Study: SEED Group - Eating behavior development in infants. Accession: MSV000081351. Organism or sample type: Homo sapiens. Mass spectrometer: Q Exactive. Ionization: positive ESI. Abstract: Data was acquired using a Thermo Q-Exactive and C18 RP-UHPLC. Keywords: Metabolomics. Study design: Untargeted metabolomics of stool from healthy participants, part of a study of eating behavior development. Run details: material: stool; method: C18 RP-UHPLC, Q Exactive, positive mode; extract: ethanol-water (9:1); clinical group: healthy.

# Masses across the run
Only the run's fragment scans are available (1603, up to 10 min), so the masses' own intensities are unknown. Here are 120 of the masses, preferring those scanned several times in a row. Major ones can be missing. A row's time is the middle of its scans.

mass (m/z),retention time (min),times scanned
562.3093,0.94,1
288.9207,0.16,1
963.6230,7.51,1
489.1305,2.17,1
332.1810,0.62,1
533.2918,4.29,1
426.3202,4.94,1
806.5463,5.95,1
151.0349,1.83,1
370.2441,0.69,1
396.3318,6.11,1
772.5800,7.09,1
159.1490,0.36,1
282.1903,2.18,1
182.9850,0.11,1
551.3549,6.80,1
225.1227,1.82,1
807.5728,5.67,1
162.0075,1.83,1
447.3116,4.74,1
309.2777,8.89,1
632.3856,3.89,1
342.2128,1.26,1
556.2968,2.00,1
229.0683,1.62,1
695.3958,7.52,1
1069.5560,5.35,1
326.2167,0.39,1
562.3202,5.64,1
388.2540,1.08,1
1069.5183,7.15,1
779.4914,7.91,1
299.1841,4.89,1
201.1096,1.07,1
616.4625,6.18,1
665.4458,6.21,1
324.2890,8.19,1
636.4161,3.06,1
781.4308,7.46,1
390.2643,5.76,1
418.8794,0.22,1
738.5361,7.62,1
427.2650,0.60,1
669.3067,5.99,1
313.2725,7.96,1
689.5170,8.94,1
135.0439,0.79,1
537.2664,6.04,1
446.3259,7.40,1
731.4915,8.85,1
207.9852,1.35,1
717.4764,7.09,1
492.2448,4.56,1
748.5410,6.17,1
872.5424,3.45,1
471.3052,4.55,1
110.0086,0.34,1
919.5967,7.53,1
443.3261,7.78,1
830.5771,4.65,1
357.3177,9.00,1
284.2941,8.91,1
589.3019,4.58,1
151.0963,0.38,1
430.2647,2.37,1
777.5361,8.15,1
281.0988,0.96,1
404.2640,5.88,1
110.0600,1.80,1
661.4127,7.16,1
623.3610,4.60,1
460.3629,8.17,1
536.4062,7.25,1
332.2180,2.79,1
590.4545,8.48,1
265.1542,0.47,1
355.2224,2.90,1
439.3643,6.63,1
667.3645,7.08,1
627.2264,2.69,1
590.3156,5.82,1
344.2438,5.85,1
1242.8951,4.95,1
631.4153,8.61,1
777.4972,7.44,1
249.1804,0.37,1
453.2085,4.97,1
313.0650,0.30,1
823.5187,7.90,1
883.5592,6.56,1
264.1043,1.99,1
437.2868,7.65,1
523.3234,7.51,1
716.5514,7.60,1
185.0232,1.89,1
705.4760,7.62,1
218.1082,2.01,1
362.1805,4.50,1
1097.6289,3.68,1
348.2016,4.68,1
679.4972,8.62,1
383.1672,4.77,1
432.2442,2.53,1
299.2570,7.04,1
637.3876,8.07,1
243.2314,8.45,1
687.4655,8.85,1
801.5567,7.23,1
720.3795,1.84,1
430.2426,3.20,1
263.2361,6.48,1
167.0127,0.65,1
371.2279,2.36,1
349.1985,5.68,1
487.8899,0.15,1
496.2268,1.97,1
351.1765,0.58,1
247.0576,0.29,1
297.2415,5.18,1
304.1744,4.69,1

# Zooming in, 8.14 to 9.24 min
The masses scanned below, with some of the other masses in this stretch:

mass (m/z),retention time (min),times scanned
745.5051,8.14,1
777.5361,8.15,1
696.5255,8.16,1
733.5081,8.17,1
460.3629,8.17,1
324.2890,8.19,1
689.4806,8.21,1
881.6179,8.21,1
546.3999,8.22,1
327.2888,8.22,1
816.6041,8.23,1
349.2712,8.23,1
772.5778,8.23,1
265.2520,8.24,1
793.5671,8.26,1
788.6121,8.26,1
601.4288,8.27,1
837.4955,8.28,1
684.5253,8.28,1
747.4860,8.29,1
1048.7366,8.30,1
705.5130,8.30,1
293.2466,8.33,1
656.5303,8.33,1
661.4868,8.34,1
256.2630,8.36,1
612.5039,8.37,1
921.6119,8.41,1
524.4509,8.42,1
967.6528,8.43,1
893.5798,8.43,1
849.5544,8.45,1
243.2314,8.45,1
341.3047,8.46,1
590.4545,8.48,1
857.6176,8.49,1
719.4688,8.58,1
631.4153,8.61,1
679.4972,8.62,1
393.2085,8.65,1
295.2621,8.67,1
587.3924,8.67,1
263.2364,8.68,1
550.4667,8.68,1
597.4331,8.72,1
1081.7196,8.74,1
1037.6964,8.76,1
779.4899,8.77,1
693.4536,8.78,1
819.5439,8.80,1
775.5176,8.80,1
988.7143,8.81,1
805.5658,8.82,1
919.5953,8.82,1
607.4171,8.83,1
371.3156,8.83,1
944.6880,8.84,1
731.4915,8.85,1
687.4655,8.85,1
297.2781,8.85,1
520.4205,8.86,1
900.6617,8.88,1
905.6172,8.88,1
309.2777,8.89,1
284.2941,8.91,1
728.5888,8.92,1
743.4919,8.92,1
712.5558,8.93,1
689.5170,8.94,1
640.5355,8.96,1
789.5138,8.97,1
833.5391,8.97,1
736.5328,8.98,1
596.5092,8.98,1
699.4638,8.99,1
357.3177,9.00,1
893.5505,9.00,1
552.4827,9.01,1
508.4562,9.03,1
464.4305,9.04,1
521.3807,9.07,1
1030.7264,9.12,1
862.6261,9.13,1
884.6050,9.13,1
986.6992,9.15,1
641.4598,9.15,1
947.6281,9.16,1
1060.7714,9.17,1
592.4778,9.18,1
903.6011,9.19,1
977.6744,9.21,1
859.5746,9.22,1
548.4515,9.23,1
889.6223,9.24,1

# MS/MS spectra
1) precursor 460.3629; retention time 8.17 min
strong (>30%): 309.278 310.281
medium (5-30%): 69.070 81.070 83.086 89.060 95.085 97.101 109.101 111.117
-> Likely formula C25H46O6 ([M+NH4]+, ion C25H50NO6+). A better scan would help confirm this. Confidence 0.83.
Peaks:
  69.070 C5H9+
  81.070 C6H9+
  83.086 C6H11+
  95.085 C7H11+
  97.101 C7H13+
  109.101 C8H13+
  111.117 C8H15+
  309.278 C20H37O2+ loss of C5H13NO4

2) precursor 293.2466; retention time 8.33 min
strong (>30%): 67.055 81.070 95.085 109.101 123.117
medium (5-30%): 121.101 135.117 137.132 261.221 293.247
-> Tentatively the lipid FA 18:3 methyl ester (C19H32O2, [M+H]+). Confidence 0.84.
Peaks:
  67.055 C5H7+
  81.070 C6H9+
  95.085 C7H11+ loss of C12H22O2
  109.101 C8H13+ loss of C11H20O2
  121.101 C9H13+ loss of C10H20O2
  123.117 C9H15+ loss of C10H18O2
  135.117 C10H15+ loss of C9H18O2
  137.132 C10H17+ loss of C9H16O2
  261.221 C18H29O+ loss of CH4O
  293.247 precursor

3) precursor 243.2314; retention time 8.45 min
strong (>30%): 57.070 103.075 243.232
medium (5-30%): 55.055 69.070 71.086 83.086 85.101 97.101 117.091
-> Likely formula C15H30O2 ([M+H]+, ion C15H31O2+). Confidence 0.97.
Ranked candidates for C15H30O2 [M+H]+:
  Methyl tetradecanoate, CCCCCCCCCCCCCC(=O)OC: 10%
  something else: 90%
Peaks:
  55.055 C4H7+ loss of C11H24O2
  57.070 C4H9+ loss of C11H22O2
  69.070 C5H9+ loss of C10H22O2
  71.086 C5H11+ loss of C10H20O2
  83.086 C6H11+ loss of C9H20O2
  85.101 C6H13+ loss of C9H18O2
  97.101 C7H13+ loss of C8H18O2
  103.075 C5H11O2+ loss of C10H20
  117.091 C6H13O2+ loss of C9H18
  243.232 precursor

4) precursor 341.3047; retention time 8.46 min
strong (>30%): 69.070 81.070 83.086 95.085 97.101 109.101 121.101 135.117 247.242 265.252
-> Ion formula C21H41O3+; adduct and structure open. Confidence 1.00.
Peaks:
  69.070 C5H9+
  81.070 C6H9+
  83.086 C6H11+
  95.085 C7H11+
  97.101 C7H13+
  109.101 C8H13+
  121.101 C9H13+
  135.117 C10H15+
  247.242 C18H31+
  265.252 C18H33O+ loss of C3H8O2

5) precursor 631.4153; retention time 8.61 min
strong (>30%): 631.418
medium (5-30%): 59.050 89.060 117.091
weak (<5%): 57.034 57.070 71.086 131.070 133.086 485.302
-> Fragments with one fitting formula: 89.060 C4H9O2+, 71.086 C5H11+, 59.050 C3H7O+, 57.070 C4H9+, 57.034 C3H5O+.

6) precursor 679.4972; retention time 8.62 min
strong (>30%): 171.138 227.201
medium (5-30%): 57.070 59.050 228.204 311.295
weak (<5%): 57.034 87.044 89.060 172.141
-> Likely CCCCCCCCCCCC(=O)OCCOCCOCCOCCOCCOCCOCCOCCOC(=O)CCCCCCC or a close isomer (C36H70O11, [M+H]+). Confidence 0.72.
Peaks:
  57.034 C3H5O+
  57.070 C4H9+
  59.050 C3H7O+
  171.138 C10H19O2+
  227.201 C14H27O2+
  311.295 C20H39O2+

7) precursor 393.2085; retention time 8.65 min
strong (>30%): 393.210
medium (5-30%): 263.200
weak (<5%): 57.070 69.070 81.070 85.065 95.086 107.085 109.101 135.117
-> Candidate ion formulas, none certain: C22H33O4S+ 0.65. Top candidate: [M+H]+ of C22H32O4S. Assuming C22H33O4S+: fragment formulas: 263.200 C17H27O2+, 135.117 C10H15+, 109.101 C8H13+, 107.085 C8H11+, 95.086 C7H11+, 85.065 C5H9O+, 81.070 C6H9+, 69.070 C5H9+, 57.070 C4H9+.

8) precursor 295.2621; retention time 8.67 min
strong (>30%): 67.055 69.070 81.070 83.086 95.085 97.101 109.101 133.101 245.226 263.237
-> Tentatively the lipid FA 18:1;O methyl ester (C19H36O3, [M+H-H2O]+). Confidence 0.66.
Peaks:
  67.055 C5H7+
  69.070 C5H9+
  81.070 C6H9+
  83.086 C6H11+
  95.085 C7H11+
  97.101 C7H13+ loss of C12H22O2
  109.101 C8H13+ loss of C11H22O2
  245.226 C18H29+
  263.237 C18H31O+ loss of CH4O

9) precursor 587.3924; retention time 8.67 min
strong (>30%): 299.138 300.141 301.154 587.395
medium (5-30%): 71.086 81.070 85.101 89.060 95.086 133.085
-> Fragments with one fitting formula: 95.086 C7H11+, 89.060 C4H9O2+, 85.101 C6H13+, 81.070 C6H9+, 71.086 C5H11+.

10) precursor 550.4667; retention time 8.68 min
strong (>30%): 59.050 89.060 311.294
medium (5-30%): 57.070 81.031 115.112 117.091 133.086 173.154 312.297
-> [M+NH4]+ of C30H60O7; a weak lead is CCCCCCCCCCCCCCCCCC(=O)OCCOCCOCCOCCOCCOCC or something close to it. A better scan would help confirm this. Confidence 0.57.
Peaks:
  57.070 C4H9+
  59.050 C3H7O+
  115.112 C7H15O+
  117.091 C6H13O2+
  173.154 C10H21O2+

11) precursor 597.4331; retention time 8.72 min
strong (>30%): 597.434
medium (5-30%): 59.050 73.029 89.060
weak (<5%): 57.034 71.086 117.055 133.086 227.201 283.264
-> Candidate ion formulas, none certain: C34H61O8+ 0.40. Fragments with one fitting formula: 117.055 C5H9O3+, 89.060 C4H9O2+, 73.029 C3H5O2+, 71.086 C5H11+, 59.050 C3H7O+, 57.034 C3H5O+.

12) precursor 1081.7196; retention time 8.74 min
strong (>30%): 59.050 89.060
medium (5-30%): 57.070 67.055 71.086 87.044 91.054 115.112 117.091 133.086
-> Fragments with one fitting formula: 91.054 C7H7+, 89.060 C4H9O2+, 87.044 C4H7O2+, 71.086 C5H11+, 67.055 C5H7+, 59.050 C3H7O+, 57.070 C4H9+.

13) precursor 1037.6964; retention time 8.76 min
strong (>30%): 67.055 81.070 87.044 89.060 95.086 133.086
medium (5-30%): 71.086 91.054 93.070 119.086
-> Fragments with one fitting formula: 119.086 C9H11+, 95.086 C7H11+, 93.070 C7H9+, 91.054 C7H7+, 89.060 C4H9O2+, 87.044 C4H7O2+, 81.070 C6H9+, 71.086 C5H11+, 67.055 C5H7+.

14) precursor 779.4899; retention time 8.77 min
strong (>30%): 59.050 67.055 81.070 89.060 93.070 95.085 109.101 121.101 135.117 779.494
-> Fragments with one fitting formula: 135.117 C10H15+, 121.101 C9H13+, 109.101 C8H13+, 95.085 C7H11+, 93.070 C7H9+, 89.060 C4H9O2+, 81.070 C6H9+, 67.055 C5H7+, 59.050 C3H7O+.

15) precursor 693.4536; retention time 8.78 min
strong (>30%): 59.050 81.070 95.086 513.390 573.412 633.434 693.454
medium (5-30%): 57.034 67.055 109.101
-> Likely formula C37H66O10 ([M+Na]+, ion C37H66NaO10+). Confidence 0.78.
Peaks:
  57.034 C3H5O+
  59.050 C3H7O+
  67.055 C5H7+
  81.070 C6H9+
  95.086 C7H11+
  109.101 C8H13+
  513.390 C31H54NaO4+ loss of C6H12O6
  633.434 C35H62NaO8+ loss of C2H4O2
  693.454 precursor

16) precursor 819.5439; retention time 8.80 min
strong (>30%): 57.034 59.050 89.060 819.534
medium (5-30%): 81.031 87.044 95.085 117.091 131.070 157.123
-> Fragments with one fitting formula: 157.123 C9H17O2+, 95.085 C7H11+, 89.060 C4H9O2+, 87.044 C4H7O2+, 59.050 C3H7O+, 57.034 C3H5O+.

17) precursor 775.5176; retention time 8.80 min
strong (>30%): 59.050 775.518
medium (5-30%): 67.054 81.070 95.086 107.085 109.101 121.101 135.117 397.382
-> Fragments with one fitting formula: 135.117 C10H15+, 121.101 C9H13+, 109.101 C8H13+, 107.085 C8H11+, 95.086 C7H11+, 81.070 C6H9+, 67.054 C5H7+, 59.050 C3H7O+.

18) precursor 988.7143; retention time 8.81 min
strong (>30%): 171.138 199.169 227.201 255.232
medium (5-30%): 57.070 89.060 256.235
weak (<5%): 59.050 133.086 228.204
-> Likely formula C50H98O17 ([M+NH4]+, ion C50H102NO17+). Confidence 0.75.
Ranked candidates for C50H98O17 [M+NH4]+:
  CCCCCCCCCCCC(=O)OCCOCCOCCOCCOCCOCCOCCOCCOCCOCCOCCOCCOCCOCCOC(=O)CCCCCCCCC (in silico): 16%
  something else: 84%
Peaks:
  57.070 C4H9+
  59.050 C3H7O+
  89.060 C4H9O2+
  171.138 C10H19O2+
  199.169 C12H23O2+
  227.201 C14H27O2+
  255.232 C16H31O2+

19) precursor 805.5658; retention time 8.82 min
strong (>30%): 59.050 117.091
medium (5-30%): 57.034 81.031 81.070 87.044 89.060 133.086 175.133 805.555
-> Ion formula probably C41H82NaO13+. Another ion of the same compound would help confirm this. Confidence 0.79.
Peaks:
  57.034 C3H5O+
  59.050 C3H7O+
  81.031 C3H6NaO+
  81.070 C6H9+
  87.044 C4H7O2+
  89.060 C4H9O2+
  117.091 C6H13O2+
  175.133 C9H19O3+
  805.555 precursor

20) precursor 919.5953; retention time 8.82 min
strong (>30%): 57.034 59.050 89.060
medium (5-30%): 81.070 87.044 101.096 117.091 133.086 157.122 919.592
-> Fragments with one fitting formula: 89.060 C4H9O2+, 87.044 C4H7O2+, 81.070 C6H9+, 59.050 C3H7O+, 57.034 C3H5O+.

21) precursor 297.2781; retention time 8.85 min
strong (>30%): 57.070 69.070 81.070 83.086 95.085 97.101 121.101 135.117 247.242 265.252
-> Tentatively the lipid FA 18:1 methyl ester (C19H36O2, [M+H]+). Confidence 0.65.
Peaks:
  57.070 C4H9+
  69.070 C5H9+
  81.070 C6H9+
  83.086 C6H11+
  95.085 C7H11+
  97.101 C7H13+
  121.101 C9H13+
  135.117 C10H15+
  247.242 C18H31+
  265.252 C18H33O+ loss of CH4O

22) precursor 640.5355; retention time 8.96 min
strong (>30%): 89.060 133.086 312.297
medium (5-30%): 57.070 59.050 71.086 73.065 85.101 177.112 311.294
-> [M+NH4]+ of C34H70O9; a weak lead is CCCCCCCCCCCCCCCCCCOCCOCCOCCOCCOCCOCCOCCOCCO or something close to it. Confidence 0.53.
Peaks:
  57.070 C4H9+
  59.050 C3H7O+
  71.086 C5H11+
  73.065 C4H9O+
  85.101 C6H13+
  311.294 C20H39O2+

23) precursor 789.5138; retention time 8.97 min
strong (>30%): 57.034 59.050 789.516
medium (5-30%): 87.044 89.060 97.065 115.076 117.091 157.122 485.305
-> Likely formula C40H78O12 ([M+K]+, ion C40H78KO12+). Another ion of the same compound would help confirm this. Confidence 0.74.
Peaks:
  57.034 C3H5O+
  59.050 C3H7O+
  87.044 C4H7O2+
  89.060 C4H9O2+
  97.065 C6H9O+
  115.076 C6H11O2+
  117.091 C6H13O2+
  157.122 C9H17O2+
  789.516 precursor

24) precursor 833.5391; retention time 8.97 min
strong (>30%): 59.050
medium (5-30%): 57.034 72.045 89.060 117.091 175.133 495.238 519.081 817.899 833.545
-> Likely formula C42H82O13 ([M+K]+, ion C42H82KO13+). Another ion of the same compound would help confirm this. Confidence 0.86.
Peaks:
  57.034 C3H5O+
  59.050 C3H7O+
  89.060 C4H9O2+
  117.091 C6H13O2+
  175.133 C9H19O3+
  833.545 precursor

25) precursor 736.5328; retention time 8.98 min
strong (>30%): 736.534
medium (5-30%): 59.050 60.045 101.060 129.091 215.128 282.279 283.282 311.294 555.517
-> Tentatively the lipid HexCer 34:2;O3 (C40H75NO9, [M+Na]+). Another ion of the same compound would help confirm this. Confidence 0.52.
Peaks:
  59.050 C3H7O+
  60.045 C2H6NO+
  101.060 C5H9O2+
  129.091 C7H13O2+
  215.128 C11H19O4+
  282.279 C18H36NO+
  311.294 C20H39O2+
  736.534 precursor

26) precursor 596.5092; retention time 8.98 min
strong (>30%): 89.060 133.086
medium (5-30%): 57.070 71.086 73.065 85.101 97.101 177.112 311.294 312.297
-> [M+NH4]+ of C32H66O8; a weak lead is CCCCCCCCCCCCCCCCCCOCCOCCOCCOCCOCCOCCOCCO or something close to it. Confidence 0.51. Class: Organooxygen compounds.
Peaks:
  57.070 C4H9+
  71.086 C5H11+
  73.065 C4H9O+
  85.101 C6H13+
  97.101 C7H13+
  311.294 C20H39O2+

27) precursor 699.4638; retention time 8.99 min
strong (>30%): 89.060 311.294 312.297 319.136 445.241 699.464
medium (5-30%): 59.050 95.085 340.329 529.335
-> Fragments with one fitting formula: 95.085 C7H11+, 89.060 C4H9O2+, 59.050 C3H7O+.

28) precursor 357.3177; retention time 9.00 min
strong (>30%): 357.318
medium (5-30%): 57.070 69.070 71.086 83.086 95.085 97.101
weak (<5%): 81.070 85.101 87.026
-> Formula C22H41FO2 ([M+H]+), rings plus double bonds: 2. No structure assigned.
Peaks:
  57.070 C4H9+
  69.070 C5H9+
  71.086 C5H11+
  81.070 C6H9+
  83.086 C6H11+
  85.101 C6H13+
  95.085 C7H11+
  97.101 C7H13+
  357.318 precursor

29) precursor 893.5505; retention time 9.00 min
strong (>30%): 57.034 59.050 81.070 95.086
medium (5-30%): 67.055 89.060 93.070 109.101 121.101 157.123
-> Fragments with one fitting formula: 157.123 C9H17O2+, 121.101 C9H13+, 109.101 C8H13+, 95.086 C7H11+, 93.070 C7H9+, 89.060 C4H9O2+, 81.070 C6H9+, 67.055 C5H7+, 59.050 C3H7O+, 57.034 C3H5O+.

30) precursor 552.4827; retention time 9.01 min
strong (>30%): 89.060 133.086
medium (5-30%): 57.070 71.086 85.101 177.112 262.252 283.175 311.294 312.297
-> [M+NH4]+ of C30H62O7; a weak lead is CCCCCCCCCCCCCCCCCCOCCOCCOCCOCCOCCOCCO or something close to it. Confidence 0.65.
Peaks:
  57.070 C4H9+
  71.086 C5H11+
  85.101 C6H13+
  262.252 C18H32N+
  283.175 C12H27O7+

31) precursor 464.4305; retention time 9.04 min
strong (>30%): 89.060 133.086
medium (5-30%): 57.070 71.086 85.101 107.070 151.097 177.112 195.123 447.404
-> [M+NH4]+ of C26H54O5; a weak lead is 2-[2-[2-(2-octadecoxyethoxy)ethoxy]ethoxy]ethanol, CCCCCCCCCCCCCCCCCCOCCOCCOCCOCCO or something close to it. Confidence 0.68. Class: Organooxygen compounds.
Peaks:
  57.070 C4H9+
  71.086 C5H11+
  85.101 C6H13+
  107.070 C4H11O3+
  151.097 C6H15O4+
  195.123 C8H19O5+
  447.404 C26H55O5+ loss of NH3

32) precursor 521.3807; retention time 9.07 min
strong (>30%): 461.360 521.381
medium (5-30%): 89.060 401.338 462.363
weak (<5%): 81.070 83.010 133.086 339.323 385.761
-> Likely formula C29H54O6 ([M+Na]+, ion C29H54NaO6+). A better scan would help confirm this. Confidence 0.90.
Peaks:
  401.338 C25H46NaO2+ loss of C4H8O4
  461.360 C27H50NaO4+ loss of C2H4O2
  521.381 precursor

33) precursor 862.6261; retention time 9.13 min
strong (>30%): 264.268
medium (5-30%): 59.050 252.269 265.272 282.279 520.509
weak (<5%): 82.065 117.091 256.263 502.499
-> [M+H]+ of Hex2Cer 18:1;O2/16:0, C46H87NO13; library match, given at the level the spectrum supports. Double-bond positions are not determined.
Peaks:
  82.065 C5H8N+
  252.269 C17H34N+
  256.263 C16H34NO+
  264.268 C18H34N+
  282.279 C18H36NO+
  502.499 C34H64NO+
  520.509 C34H66NO2+

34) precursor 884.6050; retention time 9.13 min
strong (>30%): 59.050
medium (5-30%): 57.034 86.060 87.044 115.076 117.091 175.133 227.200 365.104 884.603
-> Appears at about the same time as scan 33, and the two masses fit one molecule, C46H87NO13, as [M+H]+ there and [M+Na]+ here. Tentatively the lipid Hex2Cer 34:1;O2 (C46H87NO13, [M+Na]+). Another ion of the same compound would help confirm this. Confidence 0.67.
Peaks:
  57.034 C3H5O+
  59.050 C3H7O+
  86.060 C4H8NO+
  87.044 C4H7O2+
  115.076 C6H11O2+
  117.091 C6H13O2+
  175.133 C9H19O3+
  227.200 C14H27O2+
  884.603 precursor

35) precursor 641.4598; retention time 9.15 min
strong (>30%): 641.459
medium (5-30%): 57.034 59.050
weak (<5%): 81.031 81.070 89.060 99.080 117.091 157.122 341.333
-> Likely formula C34H66O9 ([M+Na]+, ion C34H66NaO9+). Another ion of the same compound would help confirm this. Confidence 0.83.
Peaks:
  57.034 C3H5O+
  59.050 C3H7O+
  81.031 C3H6NaO+
  81.070 C6H9+
  99.080 C6H11O+
  117.091 C6H13O2+
  157.122 C9H17O2+
  641.459 precursor

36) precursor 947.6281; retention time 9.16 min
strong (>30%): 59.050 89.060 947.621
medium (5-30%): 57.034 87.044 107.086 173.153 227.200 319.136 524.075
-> Fragments with one fitting formula: 107.086 C8H11+, 89.060 C4H9O2+, 87.044 C4H7O2+, 59.050 C3H7O+, 57.034 C3H5O+.

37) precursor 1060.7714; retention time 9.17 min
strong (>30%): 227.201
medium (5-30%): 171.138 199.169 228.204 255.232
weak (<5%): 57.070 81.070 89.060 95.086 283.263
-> Likely formula C54H106O18 ([M+NH4]+, ion C54H110NO18+). Confidence 0.75.
Ranked candidates for C54H106O18 [M+NH4]+:
  CCCCCCCCCCCC(=O)OCCOCCOCCOCCOCCOCCOCCOCCOCCOCCOCCOCCOCCOCCOCCOC(=O)CCCCCCCCCCC (in silico): 12%
  CCCCCCCCCCCCCC(=O)OCCOCCOCCOCCOCCOCCOCCOCCOCCOCCOCCOCCOCCOCCOCCOC(=O)CCCCCCCCC (in silico): 5%
  something else: 83%
Peaks:
  57.070 C4H9+
  171.138 C10H19O2+
  199.169 C12H23O2+
  227.201 C14H27O2+
  255.232 C16H31O2+
  283.263 C18H35O2+

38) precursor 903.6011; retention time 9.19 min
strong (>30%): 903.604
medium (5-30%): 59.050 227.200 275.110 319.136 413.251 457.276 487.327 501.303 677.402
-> Fragments with one fitting formula: 59.050 C3H7O+.

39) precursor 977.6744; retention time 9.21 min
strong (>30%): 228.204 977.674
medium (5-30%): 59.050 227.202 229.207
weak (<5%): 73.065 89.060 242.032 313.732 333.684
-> Ion formula probably C50H98NaO16+.

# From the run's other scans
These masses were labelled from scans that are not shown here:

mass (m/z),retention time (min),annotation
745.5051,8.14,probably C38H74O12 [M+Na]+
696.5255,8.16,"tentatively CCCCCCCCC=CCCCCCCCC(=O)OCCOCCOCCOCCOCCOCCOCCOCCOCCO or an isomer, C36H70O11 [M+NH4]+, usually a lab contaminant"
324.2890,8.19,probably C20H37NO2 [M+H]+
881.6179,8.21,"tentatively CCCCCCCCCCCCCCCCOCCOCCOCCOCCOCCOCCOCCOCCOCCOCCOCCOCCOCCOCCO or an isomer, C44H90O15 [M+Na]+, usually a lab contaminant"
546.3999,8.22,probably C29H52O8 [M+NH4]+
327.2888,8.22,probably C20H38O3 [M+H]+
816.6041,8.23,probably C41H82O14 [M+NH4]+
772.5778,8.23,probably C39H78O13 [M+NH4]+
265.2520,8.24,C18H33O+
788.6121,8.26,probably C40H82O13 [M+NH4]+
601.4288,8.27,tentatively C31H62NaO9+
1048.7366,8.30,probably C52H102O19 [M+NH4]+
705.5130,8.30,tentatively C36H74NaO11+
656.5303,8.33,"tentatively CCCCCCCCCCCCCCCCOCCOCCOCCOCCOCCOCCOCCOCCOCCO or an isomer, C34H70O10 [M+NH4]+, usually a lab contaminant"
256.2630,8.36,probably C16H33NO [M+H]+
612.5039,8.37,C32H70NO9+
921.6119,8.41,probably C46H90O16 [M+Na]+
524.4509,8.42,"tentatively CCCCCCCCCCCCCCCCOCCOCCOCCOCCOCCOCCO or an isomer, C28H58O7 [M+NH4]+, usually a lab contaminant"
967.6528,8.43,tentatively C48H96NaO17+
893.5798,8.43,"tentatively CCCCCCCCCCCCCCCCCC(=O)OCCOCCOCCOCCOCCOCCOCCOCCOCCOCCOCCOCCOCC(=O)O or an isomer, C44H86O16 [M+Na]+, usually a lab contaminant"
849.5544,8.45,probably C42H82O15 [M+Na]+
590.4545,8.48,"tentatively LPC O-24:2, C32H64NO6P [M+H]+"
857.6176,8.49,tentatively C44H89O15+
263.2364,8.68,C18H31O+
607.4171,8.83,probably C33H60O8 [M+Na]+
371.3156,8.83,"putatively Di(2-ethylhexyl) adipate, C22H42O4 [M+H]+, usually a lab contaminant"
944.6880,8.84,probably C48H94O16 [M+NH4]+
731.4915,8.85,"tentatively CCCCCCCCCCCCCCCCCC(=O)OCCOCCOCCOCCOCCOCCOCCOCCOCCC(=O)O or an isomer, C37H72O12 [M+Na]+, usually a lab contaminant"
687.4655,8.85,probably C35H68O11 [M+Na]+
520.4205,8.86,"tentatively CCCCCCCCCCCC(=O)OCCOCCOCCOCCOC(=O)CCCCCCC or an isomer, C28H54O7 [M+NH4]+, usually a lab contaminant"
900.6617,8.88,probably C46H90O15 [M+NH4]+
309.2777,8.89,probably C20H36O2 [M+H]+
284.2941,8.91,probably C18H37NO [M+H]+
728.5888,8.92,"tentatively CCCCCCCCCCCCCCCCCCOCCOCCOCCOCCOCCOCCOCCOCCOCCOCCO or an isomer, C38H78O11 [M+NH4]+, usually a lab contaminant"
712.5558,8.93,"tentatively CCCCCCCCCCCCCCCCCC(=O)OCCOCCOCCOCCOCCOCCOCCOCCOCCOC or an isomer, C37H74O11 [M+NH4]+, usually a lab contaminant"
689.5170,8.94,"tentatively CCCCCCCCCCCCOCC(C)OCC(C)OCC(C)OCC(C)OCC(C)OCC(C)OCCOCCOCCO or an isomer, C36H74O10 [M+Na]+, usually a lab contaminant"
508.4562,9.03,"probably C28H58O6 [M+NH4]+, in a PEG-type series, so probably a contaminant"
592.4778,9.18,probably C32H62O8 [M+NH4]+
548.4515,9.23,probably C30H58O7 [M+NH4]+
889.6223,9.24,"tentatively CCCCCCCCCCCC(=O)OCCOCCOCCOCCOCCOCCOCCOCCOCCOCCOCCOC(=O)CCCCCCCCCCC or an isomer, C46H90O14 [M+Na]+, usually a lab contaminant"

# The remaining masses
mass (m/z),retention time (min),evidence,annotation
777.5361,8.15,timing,probably [M+Na]+ of the molecule that gives 772.5778 (C39H78O13)
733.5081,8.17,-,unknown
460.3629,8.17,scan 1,probably C25H46O6 [M+NH4]+
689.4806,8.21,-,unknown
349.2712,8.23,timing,probably [M+Na]+ of the molecule that gives 327.2888 (C20H38O3)
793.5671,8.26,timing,probably [M+Na]+ of the molecule that gives 788.6121 (C40H82O13)
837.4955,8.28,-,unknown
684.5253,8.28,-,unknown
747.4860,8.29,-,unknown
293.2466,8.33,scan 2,"tentatively FA 18:3 methyl ester, C19H32O2 [M+H]+"
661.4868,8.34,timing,"probably [M+Na]+ of the molecule that gives 656.5303 (tentatively CCCCCCCCCCCCCCCCOCCOCCOCCOCCOCCOCCOCCOCCOCCO or an isomer), usually a lab contaminant"
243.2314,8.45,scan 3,probably C15H30O2 [M+H]+
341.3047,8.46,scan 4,C21H41O3+
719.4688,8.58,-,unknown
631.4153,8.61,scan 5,unknown
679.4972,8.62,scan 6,"likely CCCCCCCCCCCC(=O)OCCOCCOCCOCCOCCOCCOCCOCCOC(=O)CCCCCCC or an isomer, C36H70O11 [M+H]+, usually a lab contaminant"
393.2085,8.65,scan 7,unknown
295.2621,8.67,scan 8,"tentatively FA 18:1;O methyl ester, C19H36O3 [M+H-H2O]+"
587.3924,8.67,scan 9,unknown
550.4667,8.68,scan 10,"tentatively CCCCCCCCCCCCCCCCCC(=O)OCCOCCOCCOCCOCCOCC or an isomer, C30H60O7 [M+NH4]+, usually a lab contaminant"
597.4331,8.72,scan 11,unknown
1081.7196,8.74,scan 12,unknown
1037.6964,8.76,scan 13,unknown
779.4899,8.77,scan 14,unknown
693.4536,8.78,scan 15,probably C37H66O10 [M+Na]+
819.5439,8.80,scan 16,unknown
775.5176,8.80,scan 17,unknown
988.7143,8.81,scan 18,probably C50H98O17 [M+NH4]+
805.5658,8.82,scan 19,tentatively C41H82NaO13+
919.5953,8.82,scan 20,unknown
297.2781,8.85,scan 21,"tentatively FA 18:1 methyl ester, C19H36O2 [M+H]+"
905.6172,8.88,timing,probably [M+Na]+ of the molecule that gives 900.6617 (C46H90O15)
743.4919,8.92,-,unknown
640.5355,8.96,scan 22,"tentatively CCCCCCCCCCCCCCCCCCOCCOCCOCCOCCOCCOCCOCCOCCO or an isomer, C34H70O9 [M+NH4]+, usually a lab contaminant"
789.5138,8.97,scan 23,probably C40H78O12 [M+K]+
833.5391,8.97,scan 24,probably C42H82O13 [M+K]+
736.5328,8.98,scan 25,"tentatively HexCer 34:2;O3, C40H75NO9 [M+Na]+"
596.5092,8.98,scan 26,"tentatively CCCCCCCCCCCCCCCCCCOCCOCCOCCOCCOCCOCCOCCO or an isomer, C32H66O8 [M+NH4]+, usually a lab contaminant"
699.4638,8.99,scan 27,unknown
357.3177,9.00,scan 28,probably C22H41FO2 [M+H]+
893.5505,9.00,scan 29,unknown
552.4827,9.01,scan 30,"tentatively CCCCCCCCCCCCCCCCCCOCCOCCOCCOCCOCCOCCO or an isomer, C30H62O7 [M+NH4]+, usually a lab contaminant"
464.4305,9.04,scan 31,"tentatively 2-[2-[2-(2-octadecoxyethoxy)ethoxy]ethoxy]ethanol or an isomer, C26H54O5 [M+NH4]+, usually a lab contaminant"
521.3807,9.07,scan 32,probably C29H54O6 [M+Na]+
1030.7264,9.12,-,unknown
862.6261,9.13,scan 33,"putatively Hex2Cer 18:1;O2/16:0, C46H87NO13 [M+H]+"
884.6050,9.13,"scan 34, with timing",probably [M+Na]+ of the molecule that gives 862.6261 (putatively Hex2Cer 18:1;O2/16:0)
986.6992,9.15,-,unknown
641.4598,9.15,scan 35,probably C34H66O9 [M+Na]+
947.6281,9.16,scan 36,unknown
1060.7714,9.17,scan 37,probably C54H106O18 [M+NH4]+
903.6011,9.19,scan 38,unknown
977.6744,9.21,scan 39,tentatively C50H98NaO16+
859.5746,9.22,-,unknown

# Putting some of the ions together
- At 8.22 min, 2 masses probably come from one molecule, C20H38O3: 327.2888 [M+H]+ and 349.2712 [M+Na]+.
- At 8.23 min, 2 masses probably come from one molecule, C39H78O13: 772.5778 [M+NH4]+ and 777.5361 [M+Na]+.
- At 8.26 min, 2 masses probably come from one molecule, C40H82O13: 788.6121 [M+NH4]+ and 793.5671 [M+Na]+.
- At 8.33 min, 2 masses probably come from one molecule, tentatively CCCCCCCCCCCCCCCCOCCOCCOCCOCCOCCOCCOCCOCCOCCO or an isomer (C34H70O10), usually a lab contaminant: 656.5303 [M+NH4]+ and 661.4868 [M+Na]+.
- At 8.88 min, 2 masses probably come from one molecule, C46H90O15: 900.6617 [M+NH4]+ and 905.6172 [M+Na]+.
- At 9.13 min, 2 masses probably come from one molecule, putatively Hex2Cer 18:1;O2/16:0 (C46H87NO13): 862.6261 [M+H]+ and 884.6050 [M+Na]+.